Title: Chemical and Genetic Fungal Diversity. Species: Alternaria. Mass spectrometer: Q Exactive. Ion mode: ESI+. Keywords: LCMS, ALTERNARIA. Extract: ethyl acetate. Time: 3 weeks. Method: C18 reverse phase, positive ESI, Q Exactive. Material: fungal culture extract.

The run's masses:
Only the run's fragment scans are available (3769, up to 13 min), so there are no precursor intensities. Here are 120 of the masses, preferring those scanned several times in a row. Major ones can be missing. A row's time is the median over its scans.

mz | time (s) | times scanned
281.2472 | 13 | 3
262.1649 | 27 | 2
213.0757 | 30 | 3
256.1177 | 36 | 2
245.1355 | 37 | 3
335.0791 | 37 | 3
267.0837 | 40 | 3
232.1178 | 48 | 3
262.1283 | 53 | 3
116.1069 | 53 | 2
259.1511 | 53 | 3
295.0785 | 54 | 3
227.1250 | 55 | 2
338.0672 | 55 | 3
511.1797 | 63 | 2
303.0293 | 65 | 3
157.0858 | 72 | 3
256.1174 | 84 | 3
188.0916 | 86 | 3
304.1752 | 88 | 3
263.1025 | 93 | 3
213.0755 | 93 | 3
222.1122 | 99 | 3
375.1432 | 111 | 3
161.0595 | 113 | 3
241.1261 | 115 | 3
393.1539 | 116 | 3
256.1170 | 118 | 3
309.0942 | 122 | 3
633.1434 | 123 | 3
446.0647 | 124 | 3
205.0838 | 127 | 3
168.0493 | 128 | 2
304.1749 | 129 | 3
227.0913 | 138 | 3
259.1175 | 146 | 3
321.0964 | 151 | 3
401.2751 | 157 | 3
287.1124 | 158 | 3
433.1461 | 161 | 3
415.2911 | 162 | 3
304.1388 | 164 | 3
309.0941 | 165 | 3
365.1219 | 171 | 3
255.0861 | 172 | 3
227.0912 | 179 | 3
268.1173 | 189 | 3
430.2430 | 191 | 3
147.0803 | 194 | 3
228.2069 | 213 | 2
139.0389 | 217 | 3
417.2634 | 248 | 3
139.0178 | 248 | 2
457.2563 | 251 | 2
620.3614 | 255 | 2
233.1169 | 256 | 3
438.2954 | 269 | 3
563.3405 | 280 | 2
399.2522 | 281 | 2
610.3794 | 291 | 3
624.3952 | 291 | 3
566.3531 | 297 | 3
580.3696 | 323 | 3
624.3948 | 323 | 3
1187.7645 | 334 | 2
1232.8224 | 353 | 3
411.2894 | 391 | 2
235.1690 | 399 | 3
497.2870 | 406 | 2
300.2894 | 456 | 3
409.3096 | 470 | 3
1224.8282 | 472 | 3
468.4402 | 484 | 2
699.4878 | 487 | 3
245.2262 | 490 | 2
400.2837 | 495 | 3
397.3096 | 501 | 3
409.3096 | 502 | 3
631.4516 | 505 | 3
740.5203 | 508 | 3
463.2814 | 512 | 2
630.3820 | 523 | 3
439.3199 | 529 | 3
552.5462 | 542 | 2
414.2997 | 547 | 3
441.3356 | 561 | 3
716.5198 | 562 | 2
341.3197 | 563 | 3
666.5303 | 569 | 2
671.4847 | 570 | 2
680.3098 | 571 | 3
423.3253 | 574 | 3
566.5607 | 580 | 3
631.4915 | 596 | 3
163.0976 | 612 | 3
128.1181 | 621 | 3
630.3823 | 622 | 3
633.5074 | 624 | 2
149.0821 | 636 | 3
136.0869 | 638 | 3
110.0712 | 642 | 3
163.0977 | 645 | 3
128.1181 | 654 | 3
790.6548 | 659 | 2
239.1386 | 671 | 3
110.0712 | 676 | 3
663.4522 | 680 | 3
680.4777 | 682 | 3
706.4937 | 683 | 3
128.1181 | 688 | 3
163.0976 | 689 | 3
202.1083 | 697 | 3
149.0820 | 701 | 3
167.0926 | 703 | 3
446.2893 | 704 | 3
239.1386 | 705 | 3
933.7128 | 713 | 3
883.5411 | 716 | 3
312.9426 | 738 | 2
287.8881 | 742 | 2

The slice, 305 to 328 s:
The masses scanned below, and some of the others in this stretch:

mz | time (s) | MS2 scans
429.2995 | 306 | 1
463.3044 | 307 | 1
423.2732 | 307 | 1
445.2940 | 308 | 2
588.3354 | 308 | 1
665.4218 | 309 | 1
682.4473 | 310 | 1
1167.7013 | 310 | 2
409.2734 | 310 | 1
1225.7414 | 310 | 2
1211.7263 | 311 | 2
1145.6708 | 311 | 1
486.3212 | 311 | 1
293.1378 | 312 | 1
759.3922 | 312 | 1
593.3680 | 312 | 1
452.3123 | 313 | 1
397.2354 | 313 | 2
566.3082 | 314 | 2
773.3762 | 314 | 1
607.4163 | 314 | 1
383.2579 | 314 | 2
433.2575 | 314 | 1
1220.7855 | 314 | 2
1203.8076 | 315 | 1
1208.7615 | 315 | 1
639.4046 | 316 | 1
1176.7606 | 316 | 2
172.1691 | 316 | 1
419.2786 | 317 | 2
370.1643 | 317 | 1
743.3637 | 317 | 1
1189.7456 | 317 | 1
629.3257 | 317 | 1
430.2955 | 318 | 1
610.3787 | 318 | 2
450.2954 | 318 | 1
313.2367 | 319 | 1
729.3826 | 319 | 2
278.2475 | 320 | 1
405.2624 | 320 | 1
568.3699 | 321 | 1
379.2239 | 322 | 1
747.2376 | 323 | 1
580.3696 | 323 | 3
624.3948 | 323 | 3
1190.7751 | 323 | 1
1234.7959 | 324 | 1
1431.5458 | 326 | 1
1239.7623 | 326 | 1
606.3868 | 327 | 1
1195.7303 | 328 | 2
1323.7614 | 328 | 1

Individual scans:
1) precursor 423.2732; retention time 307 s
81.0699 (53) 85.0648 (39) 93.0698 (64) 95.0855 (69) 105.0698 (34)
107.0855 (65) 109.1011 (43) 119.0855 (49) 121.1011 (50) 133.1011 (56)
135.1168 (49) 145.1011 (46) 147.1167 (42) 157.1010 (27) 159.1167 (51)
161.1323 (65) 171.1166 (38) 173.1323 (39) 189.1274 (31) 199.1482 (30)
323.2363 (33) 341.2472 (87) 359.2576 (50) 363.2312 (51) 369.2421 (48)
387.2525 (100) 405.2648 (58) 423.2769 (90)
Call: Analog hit: a known compound | CC(CCC(=O)O)C1CCC2C3CC(=O)C4CC(O)CCC4(C)C3CCC12C | [M+H]+ | delta +31.9898 | +O2. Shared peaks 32, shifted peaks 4. So [M+H]+ of C24H38O6. The scaffold is a hypothesis.
Fragment ions: 423.2769 precursor; 387.2525 C24H35O4+ (2 H2O lost); 369.2421 C24H33O3+ (3 H2O lost); 199.1482 C15H19+; 189.1274 C13H17O+; 173.1323 C13H17+; 171.1166 C13H15+; 161.1323 C12H17+; 159.1167 C12H15+; 157.1010 C12H13+; 147.1167 C11H15+; 145.1011 C11H13+; 135.1168 C10H15+; 133.1011 C10H13+; 119.0855 C9H11+; 109.1011 C8H13+; 107.0855 C8H11+; 105.0698 C8H9+; 95.0855 C7H11+; 93.0698 C7H9+; 85.0648 C5H9O+; 81.0699 C6H9+

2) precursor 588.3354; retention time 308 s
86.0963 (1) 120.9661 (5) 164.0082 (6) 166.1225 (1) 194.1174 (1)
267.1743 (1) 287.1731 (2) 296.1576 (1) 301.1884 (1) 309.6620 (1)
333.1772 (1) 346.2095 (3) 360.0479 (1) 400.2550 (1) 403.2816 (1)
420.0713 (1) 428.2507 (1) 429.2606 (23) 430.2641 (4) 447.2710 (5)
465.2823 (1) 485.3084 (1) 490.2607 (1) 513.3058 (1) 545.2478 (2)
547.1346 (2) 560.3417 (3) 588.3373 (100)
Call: Likely formula C28H47N5O7 ([M+Na]+, ion C28H47N5NaO7+). Confidence 0.96.
Fragment ions: 588.3373 precursor; 560.3417 C27H47N5NaO6+ (CO lost); 346.2095 C17H29N3NaO3+; 296.1576 C12H23N3NaO4+; 287.1731 C15H24N2NaO2+; 267.1743 C19H23O+; 194.1174 C11H16NO2+; 86.0963 C5H12N+

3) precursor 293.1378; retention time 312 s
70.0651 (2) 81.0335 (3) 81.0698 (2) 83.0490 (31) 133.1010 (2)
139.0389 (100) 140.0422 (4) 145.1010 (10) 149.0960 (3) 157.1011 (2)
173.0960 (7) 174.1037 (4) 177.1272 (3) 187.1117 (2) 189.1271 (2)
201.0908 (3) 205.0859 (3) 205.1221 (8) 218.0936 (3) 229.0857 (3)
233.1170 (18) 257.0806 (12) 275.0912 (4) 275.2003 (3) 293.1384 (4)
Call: Likely formula C16H20O5 ([M+H]+, ion C16H21O5+). Confidence 0.83.
Fragment ions: 293.1384 precursor; 233.1170 C14H17O3+ (C2H4O2 lost); 205.1221 C13H17O2+ (C3H4O3 lost); 173.0960 C12H13O+; 145.1010 C11H13+; 139.0389 C7H7O3+; 83.0490 C5H7O+

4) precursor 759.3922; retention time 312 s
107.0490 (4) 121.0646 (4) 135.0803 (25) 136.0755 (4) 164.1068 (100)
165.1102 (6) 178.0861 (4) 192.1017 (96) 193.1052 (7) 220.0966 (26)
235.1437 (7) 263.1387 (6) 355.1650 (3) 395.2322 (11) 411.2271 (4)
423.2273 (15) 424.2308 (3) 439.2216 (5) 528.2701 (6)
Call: Composition C39H60NaO13+; not identified further. Another ion of the same compound would help confirm this. Much of the strong signal is not assigned to this ion.

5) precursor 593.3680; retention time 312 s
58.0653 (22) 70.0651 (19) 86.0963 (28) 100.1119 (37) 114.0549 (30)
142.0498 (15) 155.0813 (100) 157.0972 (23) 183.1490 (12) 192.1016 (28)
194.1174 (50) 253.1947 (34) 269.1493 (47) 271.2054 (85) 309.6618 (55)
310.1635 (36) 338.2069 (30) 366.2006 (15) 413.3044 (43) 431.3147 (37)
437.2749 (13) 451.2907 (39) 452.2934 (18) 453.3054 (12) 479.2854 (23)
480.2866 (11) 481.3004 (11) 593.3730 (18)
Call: Mass differences fit C6H10O5 to 431.3147, C6H12O6 to 413.3044. Fragments with one fitting formula: 157.0972 C7H13N2O2+, 155.0813 C7H11N2O2+, 142.0498 C6H8NO3+, 114.0549 C5H8NO2+, 100.1119 C6H14N+, 86.0963 C5H12N+, 70.0651 C4H8N+, 58.0653 C3H8N+. Commonly read as 86.0963 (leucine or isoleucine immonium), 70.0651 (proline immonium), though other structures fit.

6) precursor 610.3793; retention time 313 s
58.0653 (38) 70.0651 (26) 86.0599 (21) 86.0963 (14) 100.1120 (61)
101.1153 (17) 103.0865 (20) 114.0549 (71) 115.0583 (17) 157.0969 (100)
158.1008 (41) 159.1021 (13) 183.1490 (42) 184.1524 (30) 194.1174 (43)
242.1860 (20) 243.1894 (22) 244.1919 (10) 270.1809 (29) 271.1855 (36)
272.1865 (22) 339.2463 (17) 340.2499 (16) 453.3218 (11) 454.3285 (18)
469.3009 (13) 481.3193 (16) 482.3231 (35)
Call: Likely Destruxin C, CCC(C)C1NC(=O)C2CCCN2C(=O)C(CC(C)CO)OC(=O)CCNC(=O)C(C)N(C)C(=O)C(C(C)C)N(C)C1=O or a close isomer (C30H51N5O8, [M+H]+). Confidence 0.78.
Fragment ions: 482.3231 C25H44N3O6+; 469.3009 C23H41N4O6+; 340.2499 C20H30N5+; 272.1865 C15H22N5+; 270.1809 C13H24N3O3+; 242.1860 C12H24N3O2+; 194.1174 C11H16NO2+; 183.1490 C10H19N2O+; 157.0969 C7H13N2O2+; 114.0549 C5H8NO2+; 103.0865 C4H11N2O+; 100.1120 C6H14N+; 86.0963 C5H12N+; 86.0599 C4H8NO+; 70.0651 C4H8N+; 58.0653 C3H8N+

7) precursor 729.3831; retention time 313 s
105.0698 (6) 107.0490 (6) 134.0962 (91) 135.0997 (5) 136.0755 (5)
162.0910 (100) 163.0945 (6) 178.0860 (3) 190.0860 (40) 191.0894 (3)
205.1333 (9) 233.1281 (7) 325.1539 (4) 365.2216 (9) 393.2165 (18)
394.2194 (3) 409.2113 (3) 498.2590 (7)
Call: Fragments with one fitting formula: 134.0962 C9H12N+, 107.0490 C7H7O+, 105.0698 C8H9+.

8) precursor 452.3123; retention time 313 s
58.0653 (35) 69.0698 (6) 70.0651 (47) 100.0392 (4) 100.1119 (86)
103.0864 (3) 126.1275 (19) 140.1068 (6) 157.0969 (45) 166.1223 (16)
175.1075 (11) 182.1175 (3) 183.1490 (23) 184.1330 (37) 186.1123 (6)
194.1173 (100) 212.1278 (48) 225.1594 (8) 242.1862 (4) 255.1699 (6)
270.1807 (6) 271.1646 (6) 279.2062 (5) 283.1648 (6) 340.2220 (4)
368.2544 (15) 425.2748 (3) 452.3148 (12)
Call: Likely formula C24H41N3O5 ([M+H]+, ion C24H42N3O5+). Confidence 0.92. Likely class: Peptidomimetics.
Fragment ions: 452.3148 precursor; 368.2544 C19H34N3O4+ (C5H8O lost); 340.2220 C17H30N3O4+; 283.1648 C14H23N2O4+; 279.2062 C16H27N2O2+; 271.1646 C13H23N2O4+; 270.1807 C13H24N3O3+; 255.1699 C13H23N2O3+; 225.1594 C12H21N2O2+; 212.1278 C11H18NO3+; 194.1173 C11H16NO2+; 186.1123 C9H16NO3+; 184.1330 C10H18NO2+; 183.1490 C10H19N2O+; 175.1075 C7H15N2O3+; 166.1223 C10H16NO+; 157.0969 C7H13N2O2+; 140.1068 C8H14NO+; 126.1275 C8H16N+; 100.1119 C6H14N+; 70.0651 C4H8N+; 69.0698 C5H9+; 58.0653 C3H8N+

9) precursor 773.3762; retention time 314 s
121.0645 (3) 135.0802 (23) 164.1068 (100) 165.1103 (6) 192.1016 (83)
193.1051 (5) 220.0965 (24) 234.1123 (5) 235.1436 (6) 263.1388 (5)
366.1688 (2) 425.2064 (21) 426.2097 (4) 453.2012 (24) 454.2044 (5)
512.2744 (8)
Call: Fragments with one fitting formula: 164.1068 C10H14NO+, 135.0802 C9H11O+.

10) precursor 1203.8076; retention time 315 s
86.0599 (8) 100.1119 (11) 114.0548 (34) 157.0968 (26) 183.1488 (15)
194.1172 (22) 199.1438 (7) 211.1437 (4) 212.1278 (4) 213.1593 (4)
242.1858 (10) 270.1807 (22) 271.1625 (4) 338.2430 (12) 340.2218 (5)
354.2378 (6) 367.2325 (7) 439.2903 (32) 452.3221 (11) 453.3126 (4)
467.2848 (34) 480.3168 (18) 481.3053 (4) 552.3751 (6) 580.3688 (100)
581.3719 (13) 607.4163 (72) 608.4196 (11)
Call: Fragments with one fitting formula: 157.0968 C7H13N2O2+, 114.0548 C5H8NO2+, 100.1119 C6H14N+, 86.0599 C4H8NO+.

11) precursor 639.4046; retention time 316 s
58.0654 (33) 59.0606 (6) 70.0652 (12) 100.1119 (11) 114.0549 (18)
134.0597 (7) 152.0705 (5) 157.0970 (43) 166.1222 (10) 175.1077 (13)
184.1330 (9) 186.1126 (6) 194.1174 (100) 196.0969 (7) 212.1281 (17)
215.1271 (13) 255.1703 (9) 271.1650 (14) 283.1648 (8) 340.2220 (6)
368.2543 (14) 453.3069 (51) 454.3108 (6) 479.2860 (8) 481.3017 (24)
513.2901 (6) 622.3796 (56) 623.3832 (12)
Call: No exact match. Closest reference: Destruxin B, CCC(C)C1NC(=O)C2CCCN2C(=O)C(CC(C)C)OC(=O)CCNC(=O)C(C)N(C)C(=O)C(C(C)C)N(C)C1=O ([M+NH4]+ 611.4127), shifted by +27.9949 (+CO). (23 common, 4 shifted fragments) Ion C31H55N6O8+, neutral C31H51N5O8. The scaffold is a hypothesis.
Fragment ions: 622.3796 C31H52N5O8+ (NH3 lost); 481.3017 C24H41N4O6+; 453.3069 C23H41N4O5+; 368.2543 C19H34N3O4+; 340.2220 C17H30N3O4+; 283.1648 C14H23N2O4+; 271.1650 C13H23N2O4+; 255.1703 C13H23N2O3+; 212.1281 C11H18NO3+; 194.1174 C11H16NO2+; 186.1126 C9H16NO3+; 184.1330 C10H18NO2+; 175.1077 C7H15N2O3+; 166.1222 C10H16NO+; 157.0970 C7H13N2O2+; 152.0705 C8H10NO2+; 114.0549 C5H8NO2+; 70.0652 C4H8N+; 58.0654 C3H8N+

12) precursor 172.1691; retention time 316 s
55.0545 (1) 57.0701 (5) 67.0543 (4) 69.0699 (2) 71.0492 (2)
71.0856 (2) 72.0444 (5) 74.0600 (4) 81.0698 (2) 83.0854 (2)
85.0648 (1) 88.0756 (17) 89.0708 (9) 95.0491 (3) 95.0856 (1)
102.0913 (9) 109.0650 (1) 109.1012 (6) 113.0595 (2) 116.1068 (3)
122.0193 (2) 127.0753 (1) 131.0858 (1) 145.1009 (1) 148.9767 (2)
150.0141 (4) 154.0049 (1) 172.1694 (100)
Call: Likely formula C10H21NO ([M+H]+, ion C10H22NO+). Confidence 0.85.
Fragment ions: 172.1694 precursor; 116.1068 C6H14NO+ (C4H8 lost); 109.1012 C8H13+; 102.0913 C5H12NO+ (C5H10 lost); 95.0856 C7H11+; 88.0756 C4H10NO+ (C6H12 lost); 85.0648 C5H9O+ (C5H13N lost); 83.0854 C6H11+ (C4H11NO lost); 81.0698 C6H9+; 74.0600 C3H8NO+ (C7H14 lost); 72.0444 C3H6NO+; 71.0856 C5H11+; 71.0492 C4H7O+; 69.0699 C5H9+; 67.0543 C5H7+; 57.0701 C4H9+; 55.0545 C4H7+
Ranked candidates for C10H21NO [M+H]+: Decanamide, CCCCCCCCCC(N)=O: 0.31; N-pentylpentanamide, CCCCCNC(=O)CCCC: 0.13; not listed: 0.56

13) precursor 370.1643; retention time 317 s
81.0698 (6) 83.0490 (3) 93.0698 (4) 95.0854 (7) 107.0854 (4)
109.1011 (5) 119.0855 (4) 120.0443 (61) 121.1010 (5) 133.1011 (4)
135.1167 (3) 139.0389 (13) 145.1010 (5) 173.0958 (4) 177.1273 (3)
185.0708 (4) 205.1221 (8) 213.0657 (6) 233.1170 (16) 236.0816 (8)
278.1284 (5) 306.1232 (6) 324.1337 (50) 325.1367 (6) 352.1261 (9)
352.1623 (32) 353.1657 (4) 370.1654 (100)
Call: Ion formula probably C21H24NO5+. Confidence 0.63.
Fragment ions: 370.1654 precursor; 233.1170 C14H17O3+; 205.1221 C13H17O2+; 177.1273 C12H17O+; 173.0958 C12H13O+; 145.1010 C11H13+; 139.0389 C7H7O3+; 135.1167 C10H15+; 133.1011 C10H13+; 120.0443 C7H6NO+; 119.0855 C9H11+; 109.1011 C8H13+; 107.0854 C8H11+; 95.0854 C7H11+; 93.0698 C7H9+; 83.0490 C5H7O+; 81.0698 C6H9+

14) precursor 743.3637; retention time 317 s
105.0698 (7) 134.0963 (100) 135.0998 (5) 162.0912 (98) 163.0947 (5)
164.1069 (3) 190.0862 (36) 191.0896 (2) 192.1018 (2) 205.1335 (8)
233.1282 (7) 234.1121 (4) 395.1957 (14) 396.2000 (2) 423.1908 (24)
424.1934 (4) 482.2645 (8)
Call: Fragments with one fitting formula: 134.0963 C9H12N+, 105.0698 C8H9+. Ranked ion formulas (unconfirmed): C41H51N4O9+, score 0.11.

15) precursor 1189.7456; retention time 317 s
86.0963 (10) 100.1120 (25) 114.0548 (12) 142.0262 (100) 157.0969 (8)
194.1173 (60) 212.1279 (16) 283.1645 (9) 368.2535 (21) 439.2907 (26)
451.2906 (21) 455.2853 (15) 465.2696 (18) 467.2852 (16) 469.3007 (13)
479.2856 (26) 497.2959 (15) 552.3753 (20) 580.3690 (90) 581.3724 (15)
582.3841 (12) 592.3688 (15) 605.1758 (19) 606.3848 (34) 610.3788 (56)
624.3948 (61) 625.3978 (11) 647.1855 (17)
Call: Fragments with one fitting formula: 157.0969 C7H13N2O2+, 114.0548 C5H8NO2+, 100.1120 C6H14N+, 86.0963 C5H12N+.

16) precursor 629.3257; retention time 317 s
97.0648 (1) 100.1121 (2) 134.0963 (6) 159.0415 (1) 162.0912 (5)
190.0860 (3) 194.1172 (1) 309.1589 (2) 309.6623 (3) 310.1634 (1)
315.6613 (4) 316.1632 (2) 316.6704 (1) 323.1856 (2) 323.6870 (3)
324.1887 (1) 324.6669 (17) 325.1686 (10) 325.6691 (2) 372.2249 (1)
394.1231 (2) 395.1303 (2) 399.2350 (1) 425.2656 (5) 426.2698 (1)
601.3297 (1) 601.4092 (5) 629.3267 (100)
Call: Fragments with one fitting formula: 134.0963 C9H12N+, 100.1121 C6H14N+, 97.0648 C6H9O+.

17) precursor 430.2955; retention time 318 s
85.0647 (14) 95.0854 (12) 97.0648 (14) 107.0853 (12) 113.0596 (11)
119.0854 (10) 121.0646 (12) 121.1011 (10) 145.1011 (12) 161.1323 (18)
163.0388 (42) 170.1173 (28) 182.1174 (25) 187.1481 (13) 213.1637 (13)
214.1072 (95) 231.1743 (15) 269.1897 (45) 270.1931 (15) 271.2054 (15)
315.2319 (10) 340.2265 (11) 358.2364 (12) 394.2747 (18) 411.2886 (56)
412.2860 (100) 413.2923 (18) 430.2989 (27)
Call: [M+H]+ of C26H39NO4; best candidate, uncertain: CCC(C)c1c(O)c(C(=O)C2C3C(C)CC(C)CC3C=CC2C2(C)OC2C)c(O)n1C. Confidence 0.53.
Fragment ions: 430.2989 precursor; 394.2747 C26H36NO2+ (2 H2O lost); 358.2364 C22H32NO3+ (C4H8O lost); 340.2265 C22H30NO2+ (C4H10O2 lost); 315.2319 C21H31O2+; 271.2054 C19H27O+; 269.1897 C19H25O+; 231.1743 C16H23O+; 214.1072 C10H16NO4+; 213.1637 C16H21+; 187.1481 C14H19+; 182.1174 C10H16NO2+; 170.1173 C9H16NO2+; 163.0388 C9H7O3+; 161.1323 C12H17+; 145.1011 C11H13+; 121.0646 C8H9O+; 119.0854 C9H11+; 113.0596 C6H9O2+; 107.0853 C8H11+; 97.0648 C6H9O+; 95.0854 C7H11+; 85.0647 C5H9O+
Ranked candidates for C26H39NO4 [M+H]+: CCC(C)c1c(O)c(C(=O)C2C3C(C)CC(C)CC3C=CC2C2(C)OC2C)c(O)n1C: 0.53; C=C(C(C)O)C1C=CC2CC(C)CC(C)C2C1C(O)=C1C(=O)C(C(C)CC)N(C)C1=O: 0.06; CC1=CC2CC(C)CC(C)C2C(C(=O)C2=C(O)C(C(C)C)N(C)C2=O)C1C1(C)OC1C: 0.05; CC(C)CC1C(=O)C(=C(O)C2C3C(C)CC(C)CC3C=CC2C2(C)OC2C)C(=O)N1C: 0.03; not listed: 0.33

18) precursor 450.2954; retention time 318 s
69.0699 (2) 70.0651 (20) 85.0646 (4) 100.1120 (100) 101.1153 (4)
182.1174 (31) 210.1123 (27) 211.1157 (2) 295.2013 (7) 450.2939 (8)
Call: Ranked ion formulas (unconfirmed): C24H40N3O5+, score 0.59. If right, neutral C24H39N3O5, [M+H]+. Under C24H40N3O5+: fragment formulas: 295.2013 C16H27N2O3+, 210.1123 C11H16NO3+, 182.1174 C10H16NO2+, 100.1120 C6H14N+, 70.0651 C4H8N+.

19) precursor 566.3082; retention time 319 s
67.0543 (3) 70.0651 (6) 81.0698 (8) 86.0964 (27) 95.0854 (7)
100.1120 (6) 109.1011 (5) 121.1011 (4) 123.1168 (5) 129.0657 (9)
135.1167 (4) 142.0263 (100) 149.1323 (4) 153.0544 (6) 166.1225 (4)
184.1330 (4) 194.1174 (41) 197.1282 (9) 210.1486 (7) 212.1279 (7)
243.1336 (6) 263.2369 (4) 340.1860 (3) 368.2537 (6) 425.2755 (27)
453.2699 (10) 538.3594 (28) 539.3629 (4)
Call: Likely formula C26H48NO10P ([M+H]+, ion C26H49NO10P+). Confidence 0.87.
Fragment ions: 212.1279 C11H18NO3+; 210.1486 C12H20NO2+; 194.1174 C11H16NO2+; 153.0544 C8H9O3+; 142.0263 C2H9NO4P+; 135.1167 C10H15+; 123.1168 C9H15+; 109.1011 C8H13+; 100.1120 C6H14N+; 95.0854 C7H11+; 86.0964 C5H12N+; 81.0698 C6H9+; 70.0651 C4H8N+

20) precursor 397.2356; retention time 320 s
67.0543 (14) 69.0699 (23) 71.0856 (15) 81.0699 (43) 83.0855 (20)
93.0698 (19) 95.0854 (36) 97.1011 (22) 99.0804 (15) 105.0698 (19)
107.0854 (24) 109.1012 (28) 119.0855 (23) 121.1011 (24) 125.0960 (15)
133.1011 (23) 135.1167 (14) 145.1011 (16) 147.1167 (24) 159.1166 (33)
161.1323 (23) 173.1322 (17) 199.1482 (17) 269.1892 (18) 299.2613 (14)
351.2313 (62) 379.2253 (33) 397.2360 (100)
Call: Ion formula probably C25H33O4+. Confidence 0.79.
Fragment ions: 397.2360 precursor; 379.2253 C25H31O3+ (H2O lost); 351.2313 C24H31O2+ (CH2O2 lost); 269.1892 C19H25O+; 199.1482 C15H19+; 173.1322 C13H17+; 161.1323 C12H17+; 159.1166 C12H15+; 147.1167 C11H15+; 145.1011 C11H13+; 135.1167 C10H15+; 133.1011 C10H13+; 125.0960 C8H13O+; 119.0855 C9H11+; 109.1012 C8H13+; 107.0854 C8H11+; 105.0698 C8H9+; 99.0804 C6H11O+; 97.1011 C7H13+; 95.0854 C7H11+; 93.0698 C7H9+; 83.0855 C6H11+; 81.0699 C6H9+; 71.0856 C5H11+; 69.0699 C5H9+; 67.0543 C5H7+

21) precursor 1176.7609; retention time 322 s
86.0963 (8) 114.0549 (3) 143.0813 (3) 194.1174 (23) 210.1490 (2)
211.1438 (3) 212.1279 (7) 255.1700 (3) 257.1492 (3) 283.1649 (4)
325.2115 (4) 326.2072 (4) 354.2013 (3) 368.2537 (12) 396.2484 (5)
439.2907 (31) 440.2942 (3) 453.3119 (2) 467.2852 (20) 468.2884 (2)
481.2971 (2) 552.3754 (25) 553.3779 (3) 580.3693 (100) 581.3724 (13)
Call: Composition C58H102N11O14+; not identified further. Another ion of the same compound would help confirm this. Much of the strong signal is not assigned to this ion.

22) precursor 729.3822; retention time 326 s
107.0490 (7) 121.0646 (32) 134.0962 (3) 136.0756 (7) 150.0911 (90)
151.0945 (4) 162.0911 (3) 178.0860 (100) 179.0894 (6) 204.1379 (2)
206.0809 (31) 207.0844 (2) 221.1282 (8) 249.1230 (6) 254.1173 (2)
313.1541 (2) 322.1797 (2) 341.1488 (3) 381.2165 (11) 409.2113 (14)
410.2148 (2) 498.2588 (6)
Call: Fragments with one fitting formula: 150.0911 C9H12NO+, 136.0756 C8H10NO+, 121.0646 C8H9O+, 107.0490 C7H7O+.

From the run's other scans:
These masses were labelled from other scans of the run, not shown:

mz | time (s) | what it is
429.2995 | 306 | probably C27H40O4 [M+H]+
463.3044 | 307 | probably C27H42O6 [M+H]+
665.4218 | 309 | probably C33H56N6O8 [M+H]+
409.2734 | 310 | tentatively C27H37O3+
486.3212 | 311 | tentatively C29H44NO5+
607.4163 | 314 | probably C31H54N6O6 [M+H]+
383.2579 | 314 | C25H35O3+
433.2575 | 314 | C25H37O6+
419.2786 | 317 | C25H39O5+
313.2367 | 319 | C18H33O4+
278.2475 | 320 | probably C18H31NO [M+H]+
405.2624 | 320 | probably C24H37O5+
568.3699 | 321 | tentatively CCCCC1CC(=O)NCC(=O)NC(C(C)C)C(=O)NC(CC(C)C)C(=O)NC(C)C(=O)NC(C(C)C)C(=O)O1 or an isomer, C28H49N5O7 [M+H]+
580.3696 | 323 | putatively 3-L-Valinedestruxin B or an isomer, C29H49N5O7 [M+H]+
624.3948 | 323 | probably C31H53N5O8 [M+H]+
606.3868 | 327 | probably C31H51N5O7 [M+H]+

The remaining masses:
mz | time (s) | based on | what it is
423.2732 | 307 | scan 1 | probably C24H38O6 [M+H]+
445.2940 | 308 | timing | probably [M+H-H2O]+ of the molecule that gives 463.3044 (C27H42O6)
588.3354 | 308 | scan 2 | probably C28H47N5O7 [M+Na]+
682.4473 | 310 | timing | probably [M+NH4]+ of the molecule that gives 665.4218 (C33H56N6O8)
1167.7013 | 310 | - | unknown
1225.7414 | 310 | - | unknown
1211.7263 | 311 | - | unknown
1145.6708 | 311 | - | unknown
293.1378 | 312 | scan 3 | probably C16H20O5 [M+H]+
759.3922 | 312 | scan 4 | probably C39H60NaO13+ (the spectrum may be mixed)
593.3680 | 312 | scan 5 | unknown
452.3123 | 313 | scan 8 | probably C24H41N3O5 [M+H]+
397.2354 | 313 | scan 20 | tentatively C25H33O4+
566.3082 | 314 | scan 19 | probably C26H48NO10P [M+H]+
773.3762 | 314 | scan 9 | unknown
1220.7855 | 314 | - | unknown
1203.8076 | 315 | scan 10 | unknown
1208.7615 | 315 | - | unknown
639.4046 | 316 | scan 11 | probably C31H51N5O8 [M+NH4]+
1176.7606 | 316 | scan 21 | probably C58H102N11O14+ (the spectrum may be mixed)
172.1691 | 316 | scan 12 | probably C10H21NO [M+H]+
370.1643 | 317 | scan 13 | tentatively C21H24NO5+
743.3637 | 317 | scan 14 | unknown
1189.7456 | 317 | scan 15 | unknown
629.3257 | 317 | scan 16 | unknown
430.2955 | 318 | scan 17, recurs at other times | tentatively CCC(C)c1c(O)c(C(=O)C2C3C(C)CC(C)CC3C=CC2C2(C)OC2C)c(O)n1C, C26H39NO4 [M+H]+ (perhaps background, or a peak's tail)
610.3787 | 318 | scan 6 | likely Destruxin C or an isomer, C30H51N5O8 [M+H]+
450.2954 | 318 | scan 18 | unknown
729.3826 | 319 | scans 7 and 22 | unknown
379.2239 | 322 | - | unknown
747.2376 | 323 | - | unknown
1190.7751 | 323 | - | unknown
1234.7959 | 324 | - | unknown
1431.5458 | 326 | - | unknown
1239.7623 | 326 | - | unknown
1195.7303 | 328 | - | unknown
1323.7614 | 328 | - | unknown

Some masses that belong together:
- At 307 s, 2 masses probably come from one molecule, C27H42O6: 463.3044 [M+H]+ and 445.2940 [M+H-H2O]+.
- At 309 s, 2 masses probably come from one molecule, C33H56N6O8: 665.4218 [M+H]+ and 682.4473 [M+NH4]+.